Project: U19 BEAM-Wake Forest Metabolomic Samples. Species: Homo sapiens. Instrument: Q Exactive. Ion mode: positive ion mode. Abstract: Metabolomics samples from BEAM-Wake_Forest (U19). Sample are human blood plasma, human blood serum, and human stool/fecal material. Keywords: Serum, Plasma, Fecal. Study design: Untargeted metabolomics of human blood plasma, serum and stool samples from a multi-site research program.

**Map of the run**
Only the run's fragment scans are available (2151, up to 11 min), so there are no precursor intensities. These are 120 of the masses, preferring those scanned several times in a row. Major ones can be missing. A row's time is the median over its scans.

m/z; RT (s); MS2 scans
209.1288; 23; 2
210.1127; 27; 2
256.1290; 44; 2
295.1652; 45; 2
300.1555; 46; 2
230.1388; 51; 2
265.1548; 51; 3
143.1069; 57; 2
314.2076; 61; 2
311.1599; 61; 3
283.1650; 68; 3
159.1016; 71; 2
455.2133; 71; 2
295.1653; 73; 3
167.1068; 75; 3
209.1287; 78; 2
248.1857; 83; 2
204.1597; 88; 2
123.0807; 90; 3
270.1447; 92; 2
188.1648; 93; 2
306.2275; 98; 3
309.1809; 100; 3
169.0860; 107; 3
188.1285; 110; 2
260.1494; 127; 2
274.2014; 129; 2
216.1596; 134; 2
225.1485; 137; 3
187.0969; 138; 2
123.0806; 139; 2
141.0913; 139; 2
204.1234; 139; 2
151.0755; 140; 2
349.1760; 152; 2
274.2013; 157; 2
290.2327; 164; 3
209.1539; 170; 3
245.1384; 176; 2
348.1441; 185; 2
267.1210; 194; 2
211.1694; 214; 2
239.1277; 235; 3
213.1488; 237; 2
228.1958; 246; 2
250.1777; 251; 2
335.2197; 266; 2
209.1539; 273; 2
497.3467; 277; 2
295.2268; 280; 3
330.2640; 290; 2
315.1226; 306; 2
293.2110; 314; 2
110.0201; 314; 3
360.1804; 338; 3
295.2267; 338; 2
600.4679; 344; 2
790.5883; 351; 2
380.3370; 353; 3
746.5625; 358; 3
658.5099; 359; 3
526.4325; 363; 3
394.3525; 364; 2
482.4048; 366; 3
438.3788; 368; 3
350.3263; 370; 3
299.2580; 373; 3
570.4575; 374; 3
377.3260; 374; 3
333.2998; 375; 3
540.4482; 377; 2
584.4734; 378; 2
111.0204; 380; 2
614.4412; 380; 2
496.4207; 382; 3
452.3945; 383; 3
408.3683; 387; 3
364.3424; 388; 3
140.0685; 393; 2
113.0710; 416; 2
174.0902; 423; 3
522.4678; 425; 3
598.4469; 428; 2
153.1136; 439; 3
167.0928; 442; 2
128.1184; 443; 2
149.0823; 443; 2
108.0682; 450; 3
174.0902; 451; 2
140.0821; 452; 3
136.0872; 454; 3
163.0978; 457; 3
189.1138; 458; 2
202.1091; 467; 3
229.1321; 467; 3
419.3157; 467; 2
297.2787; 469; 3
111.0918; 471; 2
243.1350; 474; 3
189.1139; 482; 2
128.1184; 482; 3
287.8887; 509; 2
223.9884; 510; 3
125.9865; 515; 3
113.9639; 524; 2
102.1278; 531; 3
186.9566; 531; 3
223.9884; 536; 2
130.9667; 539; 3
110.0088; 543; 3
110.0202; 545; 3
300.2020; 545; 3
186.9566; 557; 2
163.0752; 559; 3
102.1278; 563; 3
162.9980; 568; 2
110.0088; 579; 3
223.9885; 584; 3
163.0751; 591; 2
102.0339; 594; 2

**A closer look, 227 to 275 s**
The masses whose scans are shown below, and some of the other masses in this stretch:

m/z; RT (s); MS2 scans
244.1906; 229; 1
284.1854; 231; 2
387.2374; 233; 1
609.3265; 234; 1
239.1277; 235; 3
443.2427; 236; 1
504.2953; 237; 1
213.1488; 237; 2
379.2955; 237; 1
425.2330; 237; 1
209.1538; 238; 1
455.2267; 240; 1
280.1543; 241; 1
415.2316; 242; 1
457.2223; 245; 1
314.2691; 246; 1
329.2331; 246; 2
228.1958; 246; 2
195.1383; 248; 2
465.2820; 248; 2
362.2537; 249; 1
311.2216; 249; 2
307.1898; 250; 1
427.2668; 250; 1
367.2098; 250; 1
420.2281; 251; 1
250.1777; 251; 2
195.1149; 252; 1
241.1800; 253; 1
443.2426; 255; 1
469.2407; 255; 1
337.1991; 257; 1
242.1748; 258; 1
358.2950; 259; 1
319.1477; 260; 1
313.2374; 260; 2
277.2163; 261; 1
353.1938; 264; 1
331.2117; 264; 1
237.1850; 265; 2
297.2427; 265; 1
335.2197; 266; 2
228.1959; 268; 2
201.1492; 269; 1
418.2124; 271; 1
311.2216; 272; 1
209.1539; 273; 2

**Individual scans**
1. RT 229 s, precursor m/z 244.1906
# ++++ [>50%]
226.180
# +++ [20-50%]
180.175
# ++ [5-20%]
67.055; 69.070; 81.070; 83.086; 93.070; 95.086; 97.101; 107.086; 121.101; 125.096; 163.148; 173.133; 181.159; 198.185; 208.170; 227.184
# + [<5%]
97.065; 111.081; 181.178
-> Ion C13H26NO3+, likely [M+H]+ of C13H25NO3; structure open. Estimated probability 0.97.
Structure candidates for C13H25NO3 [M+H]+, most likely first:
21% 13-amino-13-oxotridecanoic acid, NC(=O)CCCCCCCCCCCC(=O)O (in silico)
79% other
Fragment ions:
67.055 C5H7+ (loss of C8H19NO3)
69.070 C5H9+ (loss of C8H17NO3)
81.070 C6H9+ (loss of C7H17NO3)
83.086 C6H11+ (loss of C7H15NO3)
93.070 C7H9+
95.086 C7H11+ (loss of C6H15NO3)
97.065 C6H9O+ (loss of C7H17NO2)
97.101 C7H13+ (loss of C6H13NO3)
107.086 C8H11+
111.081 C7H11O+ (loss of C6H15NO2)
121.101 C9H13+
125.096 C8H13O+ (loss of C5H13NO2)
163.148 C12H19+
173.133 C13H17+
180.175 C12H22N+ (loss of CH2O2 + H2O)
181.159 C12H21O+ (loss of CH5NO2)
198.185 C12H24NO+ (loss of CH2O2)
208.170 C13H22NO+ (loss of 2 H2O)
226.180 C13H24NO2+ (loss of H2O)

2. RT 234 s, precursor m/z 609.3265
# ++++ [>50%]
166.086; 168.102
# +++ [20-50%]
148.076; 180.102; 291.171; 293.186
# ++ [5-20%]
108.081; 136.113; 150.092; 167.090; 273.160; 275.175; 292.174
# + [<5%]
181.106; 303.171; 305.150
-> The ion is C33H45N4O7+. Estimated probability 0.96. Likely class: Tetrapyrroles and derivatives.
Fragment ions:
108.081 C7H10N+
136.113 C9H14N+
148.076 C9H10NO+
150.092 C9H12NO+
166.086 C9H12NO2+
168.102 C9H14NO2+
180.102 C10H14NO2+
273.160 C16H21N2O2+
275.175 C16H23N2O2+
291.171 C16H23N2O3+
293.186 C16H25N2O3+
303.171 C17H23N2O3+
305.150 C16H21N2O4+

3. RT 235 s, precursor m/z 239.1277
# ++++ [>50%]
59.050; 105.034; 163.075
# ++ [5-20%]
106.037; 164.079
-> Ion C13H19O4+, likely [M+H]+ of C13H18O4; structure open. Estimated probability 0.99. Likely class: Benzene and substituted derivatives.
Structure candidates for C13H18O4 [M+H]+, most likely first:
5% 1-(1-hydroxypropan-2-yloxy)propan-2-yl benzoate, CC(CO)OCC(C)OC(=O)c1ccccc1
4% 3-(3-hydroxypropoxy)propyl benzoate, O=C(OCCCOCCCO)c1ccccc1
3% 1-(2-hydroxypropoxy)propan-2-yl benzoate, CC(O)COCC(C)OC(=O)c1ccccc1
88% other
Fragment ions:
59.050 C3H7O+ (loss of C10H12O3)
105.034 C7H5O+ (loss of C6H14O3)
163.075 C10H11O2+ (loss of C3H8O2)

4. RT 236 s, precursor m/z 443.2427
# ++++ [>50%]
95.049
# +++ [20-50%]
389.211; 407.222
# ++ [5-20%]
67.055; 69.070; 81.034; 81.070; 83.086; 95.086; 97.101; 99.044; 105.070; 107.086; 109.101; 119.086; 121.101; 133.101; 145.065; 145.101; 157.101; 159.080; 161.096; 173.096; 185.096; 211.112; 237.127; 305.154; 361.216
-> The ion is C26H35O6+. Estimated probability 1.00.
Fragment ions:
67.055 C5H7+
69.070 C5H9+
81.034 C5H5O+
81.070 C6H9+
83.086 C6H11+
95.049 C6H7O+
95.086 C7H11+
97.101 C7H13+
99.044 C5H7O2+
105.070 C8H9+
107.086 C8H11+
109.101 C8H13+
119.086 C9H11+
121.101 C9H13+
133.101 C10H13+
145.065 C10H9O+
145.101 C11H13+
157.101 C12H13+
159.080 C11H11O+
161.096 C11H13O+
173.096 C12H13O+
185.096 C13H13O+
211.112 C15H15O+
237.127 C17H17O+
361.216 C25H29O2+
389.211 C26H29O3+ (loss of 3 H2O)
407.222 C26H31O4+ (loss of 2 H2O)

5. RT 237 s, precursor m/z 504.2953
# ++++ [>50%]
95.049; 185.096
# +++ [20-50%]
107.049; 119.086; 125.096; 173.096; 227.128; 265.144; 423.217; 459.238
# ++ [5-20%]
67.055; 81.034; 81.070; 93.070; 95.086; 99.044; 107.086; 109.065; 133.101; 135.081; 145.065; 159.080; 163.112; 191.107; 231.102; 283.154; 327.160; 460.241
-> Ion C28H42NO7+, likely [M+NH4]+ of C28H38O7; structure open. Estimated probability 0.98.
Fragment ions:
67.055 C5H7+
81.034 C5H5O+
81.070 C6H9+
93.070 C7H9+
95.049 C6H7O+
95.086 C7H11+
99.044 C5H7O2+
107.049 C7H7O+
107.086 C8H11+
109.065 C7H9O+
119.086 C9H11+
125.096 C8H13O+
133.101 C10H13+
135.081 C9H11O+
145.065 C10H9O+
159.080 C11H11O+
163.112 C11H15O+
173.096 C12H13O+
185.096 C13H13O+
191.107 C12H15O2+
227.128 C12H19O4+
231.102 C14H15O3+
265.144 C15H21O4+
283.154 C15H23O5+
327.160 C20H23O4+ (loss of C8H19NO3)
423.217 C26H31O5+
459.238 C26H35O7+ (loss of C2H7N)

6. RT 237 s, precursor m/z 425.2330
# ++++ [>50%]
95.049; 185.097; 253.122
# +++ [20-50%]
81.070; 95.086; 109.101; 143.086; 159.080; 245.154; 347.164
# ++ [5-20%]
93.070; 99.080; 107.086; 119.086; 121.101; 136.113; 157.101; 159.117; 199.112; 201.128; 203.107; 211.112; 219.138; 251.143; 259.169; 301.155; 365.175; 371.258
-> The ion is C26H33O5+. Estimated probability 0.96.
Fragment ions:
81.070 C6H9+
93.070 C7H9+
95.049 C6H7O+
95.086 C7H11+
99.080 C6H11O+
107.086 C8H11+
109.101 C8H13+
119.086 C9H11+
121.101 C9H13+
143.086 C11H11+
157.101 C12H13+
159.080 C11H11O+
159.117 C12H15+
185.097 C13H13O+
199.112 C14H15O+
201.128 C14H17O+
203.107 C13H15O2+
211.112 C15H15O+
219.138 C14H19O2+
245.154 C16H21O2+ (loss of C10H12O3)
251.143 C18H19O+ (loss of C8H14O4)
253.122 C17H17O2+ (loss of C9H16O3)
259.169 C17H23O2+ (loss of C9H10O3)
347.164 C23H23O3+
365.175 C23H25O4+ (loss of C3H8O)

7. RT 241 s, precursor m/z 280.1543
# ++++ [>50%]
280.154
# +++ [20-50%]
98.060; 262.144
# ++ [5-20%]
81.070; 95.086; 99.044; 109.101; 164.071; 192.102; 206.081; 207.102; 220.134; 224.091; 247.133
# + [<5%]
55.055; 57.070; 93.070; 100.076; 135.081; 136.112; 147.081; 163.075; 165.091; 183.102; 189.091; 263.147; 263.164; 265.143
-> Tentative composition C15H22NO4+. Estimated probability 0.53.
Fragment ions:
55.055 C4H7+
57.070 C4H9+
81.070 C6H9+ (loss of C9H13NO4)
93.070 C7H9+ (loss of C8H13NO4)
95.086 C7H11+ (loss of C8H11NO4)
98.060 C5H8NO+ (loss of C10H14O3)
99.044 C5H7O2+ (loss of C10H15NO2)
100.076 C5H10NO+ (loss of C10H12O3)
109.101 C8H13+ (loss of C7H9NO4)
135.081 C9H11O+ (loss of C6H11NO3)
136.112 C9H14N+ (loss of C6H8O4)
147.081 C10H11O+ (loss of C5H11NO3)
163.075 C10H11O2+ (loss of C5H11NO2)
164.071 C9H10NO2+ (loss of C6H12O2)
165.091 C10H13O2+ (loss of C5H9NO2)
183.102 C10H15O3+ (loss of C5H7NO)
189.091 C12H13O2+ (loss of C3H9NO2)
192.102 C11H14NO2+ (loss of C4H8O2)
206.081 C11H12NO3+ (loss of C4H10O)
207.102 C12H15O3+ (loss of C3H7NO)
220.134 C13H18NO2+ (loss of C2H4O2)
224.091 C11H14NO4+ (loss of C4H8)
262.144 C15H20NO3+ (loss of H2O)
280.154 precursor

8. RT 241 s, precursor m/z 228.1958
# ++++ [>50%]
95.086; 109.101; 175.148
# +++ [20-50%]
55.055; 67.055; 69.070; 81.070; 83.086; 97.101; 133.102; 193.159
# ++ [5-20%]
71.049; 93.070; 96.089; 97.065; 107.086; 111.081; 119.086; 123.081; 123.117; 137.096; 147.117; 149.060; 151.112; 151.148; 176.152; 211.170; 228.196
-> The ion is C13H26NO2+. Estimated probability 1.00.
Fragment ions:
55.055 C4H7+ (loss of C9H19NO2)
67.055 C5H7+ (loss of C8H19NO2)
69.070 C5H9+ (loss of C8H17NO2)
71.049 C4H7O+ (loss of C9H19NO)
81.070 C6H9+ (loss of C7H17NO2)
83.086 C6H11+ (loss of C7H15NO2)
93.070 C7H9+
95.086 C7H11+ (loss of C6H15NO2)
97.065 C6H9O+ (loss of C7H17NO)
97.101 C7H13+ (loss of C6H13NO2)
107.086 C8H11+
109.101 C8H13+ (loss of C5H13NO2)
111.081 C7H11O+ (loss of C6H15NO)
119.086 C9H11+
123.081 C8H11O+
123.117 C9H15+ (loss of C4H11NO2)
133.102 C10H13+
147.117 C11H15+
151.112 C10H15O+
151.148 C11H19+ (loss of C2H7NO2)
175.148 C13H19+ (loss of 2 H2O + NH3)
193.159 C13H21O+ (loss of H2O + NH3)
211.170 C13H23O2+ (loss of NH3)
228.196 precursor

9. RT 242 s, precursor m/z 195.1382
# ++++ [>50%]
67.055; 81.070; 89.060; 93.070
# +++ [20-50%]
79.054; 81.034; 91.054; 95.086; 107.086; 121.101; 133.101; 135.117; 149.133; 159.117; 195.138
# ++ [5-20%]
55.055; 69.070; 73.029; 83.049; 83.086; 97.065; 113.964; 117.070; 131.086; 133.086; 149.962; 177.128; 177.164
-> The ion is C12H19O2+. Estimated probability 1.00.
Fragment ions:
55.055 C4H7+ (loss of C8H12O2)
67.055 C5H7+ (loss of C7H12O2)
69.070 C5H9+ (loss of C7H10O2)
73.029 C3H5O2+ (loss of C9H14)
79.054 C6H7+ (loss of C6H12O2)
81.034 C5H5O+ (loss of C7H14O)
81.070 C6H9+ (loss of C6H10O2)
83.049 C5H7O+ (loss of C7H12O)
83.086 C6H11+ (loss of C6H8O2)
91.054 C7H7+ (loss of C5H12O2)
93.070 C7H9+ (loss of C5H10O2)
95.086 C7H11+ (loss of C5H8O2)
97.065 C6H9O+ (loss of C6H10O)
107.086 C8H11+ (loss of C4H8O2)
117.070 C9H9+
121.101 C9H13+ (loss of C3H6O2)
131.086 C10H11+
133.101 C10H13+ (loss of C2H6O2)
135.117 C10H15+ (loss of C2H4O2)
149.133 C11H17+ (loss of CH2O2)
159.117 C12H15+ (loss of 2 H2O)
177.128 C12H17O+ (loss of H2O)
195.138 precursor

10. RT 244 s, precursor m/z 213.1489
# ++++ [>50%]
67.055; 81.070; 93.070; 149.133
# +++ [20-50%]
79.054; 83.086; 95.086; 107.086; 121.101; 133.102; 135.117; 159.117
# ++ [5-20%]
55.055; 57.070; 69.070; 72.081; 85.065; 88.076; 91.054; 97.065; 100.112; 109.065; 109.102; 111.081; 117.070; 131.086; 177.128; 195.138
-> The ion is C12H21O3+. Estimated probability 1.00.
Fragment ions:
55.055 C4H7+ (loss of C8H14O3)
57.070 C4H9+ (loss of C8H12O3)
67.055 C5H7+ (loss of C7H14O3)
69.070 C5H9+ (loss of C7H12O3)
79.054 C6H7+ (loss of C6H14O3)
81.070 C6H9+ (loss of C6H12O3)
83.086 C6H11+ (loss of C6H10O3)
85.065 C5H9O+ (loss of C7H12O2)
91.054 C7H7+
93.070 C7H9+ (loss of C5H12O3)
95.086 C7H11+ (loss of C5H10O3)
97.065 C6H9O+ (loss of C6H12O2)
107.086 C8H11+ (loss of C4H10O3)
109.065 C7H9O+ (loss of C5H12O2)
109.102 C8H13+ (loss of C4H8O3)
111.081 C7H11O+ (loss of C5H10O2)
117.070 C9H9+
121.101 C9H13+ (loss of C3H8O3)
131.086 C10H11+
133.102 C10H13+
135.117 C10H15+ (loss of C2H6O3)
149.133 C11H17+ (loss of CH2O2 + H2O)
159.117 C12H15+ (loss of 3 H2O)
177.128 C12H17O+ (loss of 2 H2O)
195.138 C12H19O2+ (loss of H2O)

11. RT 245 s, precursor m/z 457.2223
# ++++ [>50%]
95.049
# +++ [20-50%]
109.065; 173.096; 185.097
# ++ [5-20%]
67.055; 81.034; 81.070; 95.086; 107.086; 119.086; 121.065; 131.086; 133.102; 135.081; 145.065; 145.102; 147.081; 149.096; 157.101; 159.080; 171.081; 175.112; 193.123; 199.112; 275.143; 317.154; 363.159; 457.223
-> The ion is C26H33O7+. Estimated probability 1.00.
Fragment ions:
67.055 C5H7+
81.034 C5H5O+
81.070 C6H9+
95.049 C6H7O+
95.086 C7H11+
107.086 C8H11+
109.065 C7H9O+
119.086 C9H11+
121.065 C8H9O+
131.086 C10H11+
133.102 C10H13+
135.081 C9H11O+
145.065 C10H9O+
145.102 C11H13+
147.081 C10H11O+
149.096 C10H13O+
157.101 C12H13+
159.080 C11H11O+
171.081 C12H11O+
173.096 C12H13O+
175.112 C12H15O+
185.097 C13H13O+
193.123 C12H17O2+
199.112 C14H15O+
275.143 C20H19O+ (loss of C6H14O6)
363.159 C23H23O4+
457.223 precursor

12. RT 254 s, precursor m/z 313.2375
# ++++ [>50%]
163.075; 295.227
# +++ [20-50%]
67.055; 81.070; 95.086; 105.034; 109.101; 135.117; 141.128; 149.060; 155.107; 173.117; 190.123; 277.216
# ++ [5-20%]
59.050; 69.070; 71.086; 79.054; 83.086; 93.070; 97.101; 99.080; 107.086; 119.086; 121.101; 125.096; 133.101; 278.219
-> Ion C18H33O4+, likely [M+H]+ of C18H32O4; structure open. Estimated probability 0.77.
Fragment ions:
59.050 C3H7O+
67.055 C5H7+
69.070 C5H9+
71.086 C5H11+
79.054 C6H7+
81.070 C6H9+
83.086 C6H11+
93.070 C7H9+
95.086 C7H11+
97.101 C7H13+
99.080 C6H11O+
105.034 C7H5O+
107.086 C8H11+
109.101 C8H13+
119.086 C9H11+
121.101 C9H13+ (loss of C9H20O4)
125.096 C8H13O+ (loss of C10H20O3)
133.101 C10H13+
135.117 C10H15+ (loss of C8H18O4)
141.128 C9H17O+ (loss of C9H16O3)
149.060 C9H9O2+
155.107 C9H15O2+ (loss of C9H18O2)
163.075 C10H11O2+
173.117 C9H17O3+ (loss of C9H16O)
277.216 C18H29O2+ (loss of 2 H2O)
295.227 C18H31O3+ (loss of H2O)

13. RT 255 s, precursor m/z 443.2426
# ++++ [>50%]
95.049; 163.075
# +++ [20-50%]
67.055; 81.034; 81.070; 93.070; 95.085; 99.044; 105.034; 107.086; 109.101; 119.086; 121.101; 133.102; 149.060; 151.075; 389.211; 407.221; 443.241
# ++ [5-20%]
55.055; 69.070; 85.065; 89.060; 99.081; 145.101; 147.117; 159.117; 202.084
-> The ion is C26H35O6+. Estimated probability 0.99.
Fragment ions:
55.055 C4H7+
67.055 C5H7+
69.070 C5H9+
81.034 C5H5O+
81.070 C6H9+
85.065 C5H9O+
93.070 C7H9+
95.049 C6H7O+
95.085 C7H11+
99.044 C5H7O2+
99.081 C6H11O+
105.034 C7H5O+
107.086 C8H11+
109.101 C8H13+
119.086 C9H11+
121.101 C9H13+
133.102 C10H13+
145.101 C11H13+
147.117 C11H15+
149.060 C9H9O2+
151.075 C9H11O2+
159.117 C12H15+
163.075 C10H11O2+
389.211 C26H29O3+ (loss of 3 H2O)
407.221 C26H31O4+ (loss of 2 H2O)
443.241 precursor

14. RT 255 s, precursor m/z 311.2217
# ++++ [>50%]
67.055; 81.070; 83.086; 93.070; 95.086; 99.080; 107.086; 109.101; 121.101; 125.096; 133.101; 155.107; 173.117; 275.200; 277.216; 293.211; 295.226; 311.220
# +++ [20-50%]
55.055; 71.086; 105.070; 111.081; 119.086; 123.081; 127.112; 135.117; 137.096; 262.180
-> The ion is C18H31O4+. Estimated probability 1.00.
Fragment ions:
55.055 C4H7+
67.055 C5H7+
71.086 C5H11+
81.070 C6H9+
83.086 C6H11+
93.070 C7H9+
95.086 C7H11+
99.080 C6H11O+
105.070 C8H9+
107.086 C8H11+
109.101 C8H13+
111.081 C7H11O+
119.086 C9H11+ (loss of C9H20O4)
121.101 C9H13+ (loss of C9H18O4)
123.081 C8H11O+ (loss of C10H20O3)
125.096 C8H13O+ (loss of C10H18O3)
127.112 C8H15O+ (loss of C10H16O3)
133.101 C10H13+ (loss of C8H18O4)
135.117 C10H15+ (loss of C8H16O4)
137.096 C9H13O+ (loss of C9H18O3)
155.107 C9H15O2+ (loss of C9H16O2)
173.117 C9H17O3+ (loss of C9H14O)
275.200 C18H27O2+ (loss of 2 H2O)
293.211 C18H29O3+ (loss of H2O)
311.220 precursor

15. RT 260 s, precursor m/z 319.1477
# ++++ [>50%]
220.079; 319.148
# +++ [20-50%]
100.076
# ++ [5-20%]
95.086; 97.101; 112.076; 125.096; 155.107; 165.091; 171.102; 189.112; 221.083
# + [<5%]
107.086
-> Low-mass fragments fit 155.107 C9H15O2+, 125.096 C8H13O+, 112.076 C6H10NO+, 100.076 C5H10NO+, 97.101 C7H13+, 95.086 C7H11+. Tentative formulas, best first: C17H23N2O2S+, score 0.26. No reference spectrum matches.

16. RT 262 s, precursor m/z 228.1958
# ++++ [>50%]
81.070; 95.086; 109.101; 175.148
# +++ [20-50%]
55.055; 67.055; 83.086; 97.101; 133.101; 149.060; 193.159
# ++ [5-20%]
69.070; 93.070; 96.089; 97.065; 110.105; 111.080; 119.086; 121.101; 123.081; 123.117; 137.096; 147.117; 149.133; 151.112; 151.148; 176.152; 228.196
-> The ion is C13H26NO2+. Estimated probability 1.00.
Fragment ions:
55.055 C4H7+ (loss of C9H19NO2)
67.055 C5H7+ (loss of C8H19NO2)
69.070 C5H9+ (loss of C8H17NO2)
81.070 C6H9+ (loss of C7H17NO2)
83.086 C6H11+ (loss of C7H15NO2)
93.070 C7H9+
95.086 C7H11+ (loss of C6H15NO2)
97.065 C6H9O+ (loss of C7H17NO)
97.101 C7H13+ (loss of C6H13NO2)
109.101 C8H13+ (loss of C5H13NO2)
111.080 C7H11O+ (loss of C6H15NO)
119.086 C9H11+
121.101 C9H13+
123.081 C8H11O+
123.117 C9H15+ (loss of C4H11NO2)
133.101 C10H13+
147.117 C11H15+
149.133 C11H17+
151.112 C10H15O+
151.148 C11H19+ (loss of C2H7NO2)
175.148 C13H19+ (loss of 2 H2O + NH3)
193.159 C13H21O+ (loss of H2O + NH3)
228.196 precursor

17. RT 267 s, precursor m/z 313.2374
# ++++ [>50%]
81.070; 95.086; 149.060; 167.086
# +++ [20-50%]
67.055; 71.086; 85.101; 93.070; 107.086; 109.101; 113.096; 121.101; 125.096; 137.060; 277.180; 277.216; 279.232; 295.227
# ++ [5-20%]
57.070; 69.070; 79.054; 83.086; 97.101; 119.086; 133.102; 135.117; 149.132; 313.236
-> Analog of FA 18:1;O2; mass difference -2.0157, -H2. 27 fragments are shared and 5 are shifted. That gives C18H32O4 ([M+H]+). The formula is firmer than the structure.
Fragment ions:
57.070 C4H9+
67.055 C5H7+
69.070 C5H9+
71.086 C5H11+
79.054 C6H7+
81.070 C6H9+
83.086 C6H11+
85.101 C6H13+
93.070 C7H9+
95.086 C7H11+
97.101 C7H13+
107.086 C8H11+
109.101 C8H13+
113.096 C7H13O+
119.086 C9H11+
121.101 C9H13+ (loss of C9H20O4)
133.102 C10H13+
135.117 C10H15+ (loss of C8H18O4)
149.060 C9H9O2+
149.132 C11H17+ (loss of C7H16O4)
277.216 C18H29O2+ (loss of 2 H2O)
313.236 precursor

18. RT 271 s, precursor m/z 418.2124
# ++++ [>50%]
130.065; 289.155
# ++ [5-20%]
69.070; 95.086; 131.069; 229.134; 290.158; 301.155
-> Ion C25H28N3O3+, likely [M+H]+ of C25H27N3O3; structure open. Estimated probability 0.86.
Fragment ions:
69.070 C5H9+
95.086 C7H11+
130.065 C9H8N+
229.134 C14H17N2O+ (loss of C11H11NO2)
289.155 C16H21N2O3+ (loss of C9H7N)
301.155 C17H21N2O3+ (loss of C8H7N)

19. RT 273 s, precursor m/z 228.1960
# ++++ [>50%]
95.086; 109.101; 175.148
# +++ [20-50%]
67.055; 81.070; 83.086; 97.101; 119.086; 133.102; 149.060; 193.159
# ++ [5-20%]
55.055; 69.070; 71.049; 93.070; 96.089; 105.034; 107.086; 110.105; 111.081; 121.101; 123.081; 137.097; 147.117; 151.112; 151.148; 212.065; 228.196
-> The ion is C13H26NO2+. Estimated probability 1.00.
Fragment ions:
55.055 C4H7+ (loss of C9H19NO2)
67.055 C5H7+ (loss of C8H19NO2)
69.070 C5H9+ (loss of C8H17NO2)
71.049 C4H7O+ (loss of C9H19NO)
81.070 C6H9+ (loss of C7H17NO2)
83.086 C6H11+ (loss of C7H15NO2)
93.070 C7H9+
95.086 C7H11+ (loss of C6H15NO2)
97.101 C7H13+ (loss of C6H13NO2)
107.086 C8H11+
109.101 C8H13+ (loss of C5H13NO2)
111.081 C7H11O+ (loss of C6H15NO)
119.086 C9H11+
121.101 C9H13+
123.081 C8H11O+
133.102 C10H13+
147.117 C11H15+
151.112 C10H15O+
151.148 C11H19+ (loss of C2H7NO2)
175.148 C13H19+ (loss of 2 H2O + NH3)
193.159 C13H21O+ (loss of H2O + NH3)
228.196 precursor

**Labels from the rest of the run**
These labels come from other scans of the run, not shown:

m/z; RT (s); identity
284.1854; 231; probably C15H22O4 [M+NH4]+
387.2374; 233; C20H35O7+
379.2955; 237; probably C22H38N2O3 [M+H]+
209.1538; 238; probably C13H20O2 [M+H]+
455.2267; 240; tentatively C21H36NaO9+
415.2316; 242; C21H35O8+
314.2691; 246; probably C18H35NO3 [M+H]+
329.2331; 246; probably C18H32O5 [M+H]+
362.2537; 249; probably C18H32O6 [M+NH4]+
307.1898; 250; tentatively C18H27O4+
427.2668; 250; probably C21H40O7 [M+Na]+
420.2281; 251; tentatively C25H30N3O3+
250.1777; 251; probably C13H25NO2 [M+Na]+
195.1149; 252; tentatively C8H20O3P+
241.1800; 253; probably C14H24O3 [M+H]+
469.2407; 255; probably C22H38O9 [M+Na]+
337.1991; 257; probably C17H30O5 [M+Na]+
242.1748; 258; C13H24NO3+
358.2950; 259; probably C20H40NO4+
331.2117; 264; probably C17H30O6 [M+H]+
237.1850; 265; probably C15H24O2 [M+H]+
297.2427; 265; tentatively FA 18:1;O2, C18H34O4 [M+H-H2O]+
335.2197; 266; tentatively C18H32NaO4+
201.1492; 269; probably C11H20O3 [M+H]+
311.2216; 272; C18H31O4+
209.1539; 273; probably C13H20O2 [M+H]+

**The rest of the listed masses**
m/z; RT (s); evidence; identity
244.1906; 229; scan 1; probably C13H25NO3 [M+H]+
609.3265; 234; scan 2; C33H45N4O7+
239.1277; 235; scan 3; probably C13H18O4 [M+H]+
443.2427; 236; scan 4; C26H35O6+
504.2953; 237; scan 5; probably C28H38O7 [M+NH4]+
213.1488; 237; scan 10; C12H21O3+
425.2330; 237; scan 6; C26H33O5+
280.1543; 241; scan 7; tentatively C15H22NO4+
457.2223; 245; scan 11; C26H33O7+
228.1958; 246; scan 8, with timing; probably [M+H]+ of the molecule that gives 250.1777 (C13H25NO2)
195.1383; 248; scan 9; C12H19O2+
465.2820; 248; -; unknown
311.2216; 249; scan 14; C18H31O4+
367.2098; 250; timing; probably [M+Na]+ of the molecule that gives 362.2537 (C18H32O6)
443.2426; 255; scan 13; C26H35O6+
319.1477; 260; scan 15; unknown
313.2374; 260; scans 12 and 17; probably C18H32O4 [M+H]+
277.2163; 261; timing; probably [M+H-2H2O]+ of the molecule that gives 313.2374 (C18H32O4)
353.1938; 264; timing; probably [M+Na]+ of the molecule that gives 331.2117 (C17H30O6)
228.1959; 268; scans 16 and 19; C13H26NO2+
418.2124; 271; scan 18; probably C25H27N3O3 [M+H]+

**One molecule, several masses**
- At 249 s, 2 masses probably come from one molecule, C18H32O6: 362.2537 [M+NH4]+ and 367.2098 [M+Na]+.
- At 251 s, 2 masses probably come from one molecule, C13H25NO2: 250.1777 [M+Na]+ and 228.1958 [M+H]+.
- At 260 s, 2 masses probably come from one molecule, C18H32O4: 313.2374 [M+H]+ and 277.2163 [M+H-2H2O]+.
- At 264 s, 2 masses probably come from one molecule, C17H30O6: 331.2117 [M+H]+ and 353.1938 [M+Na]+.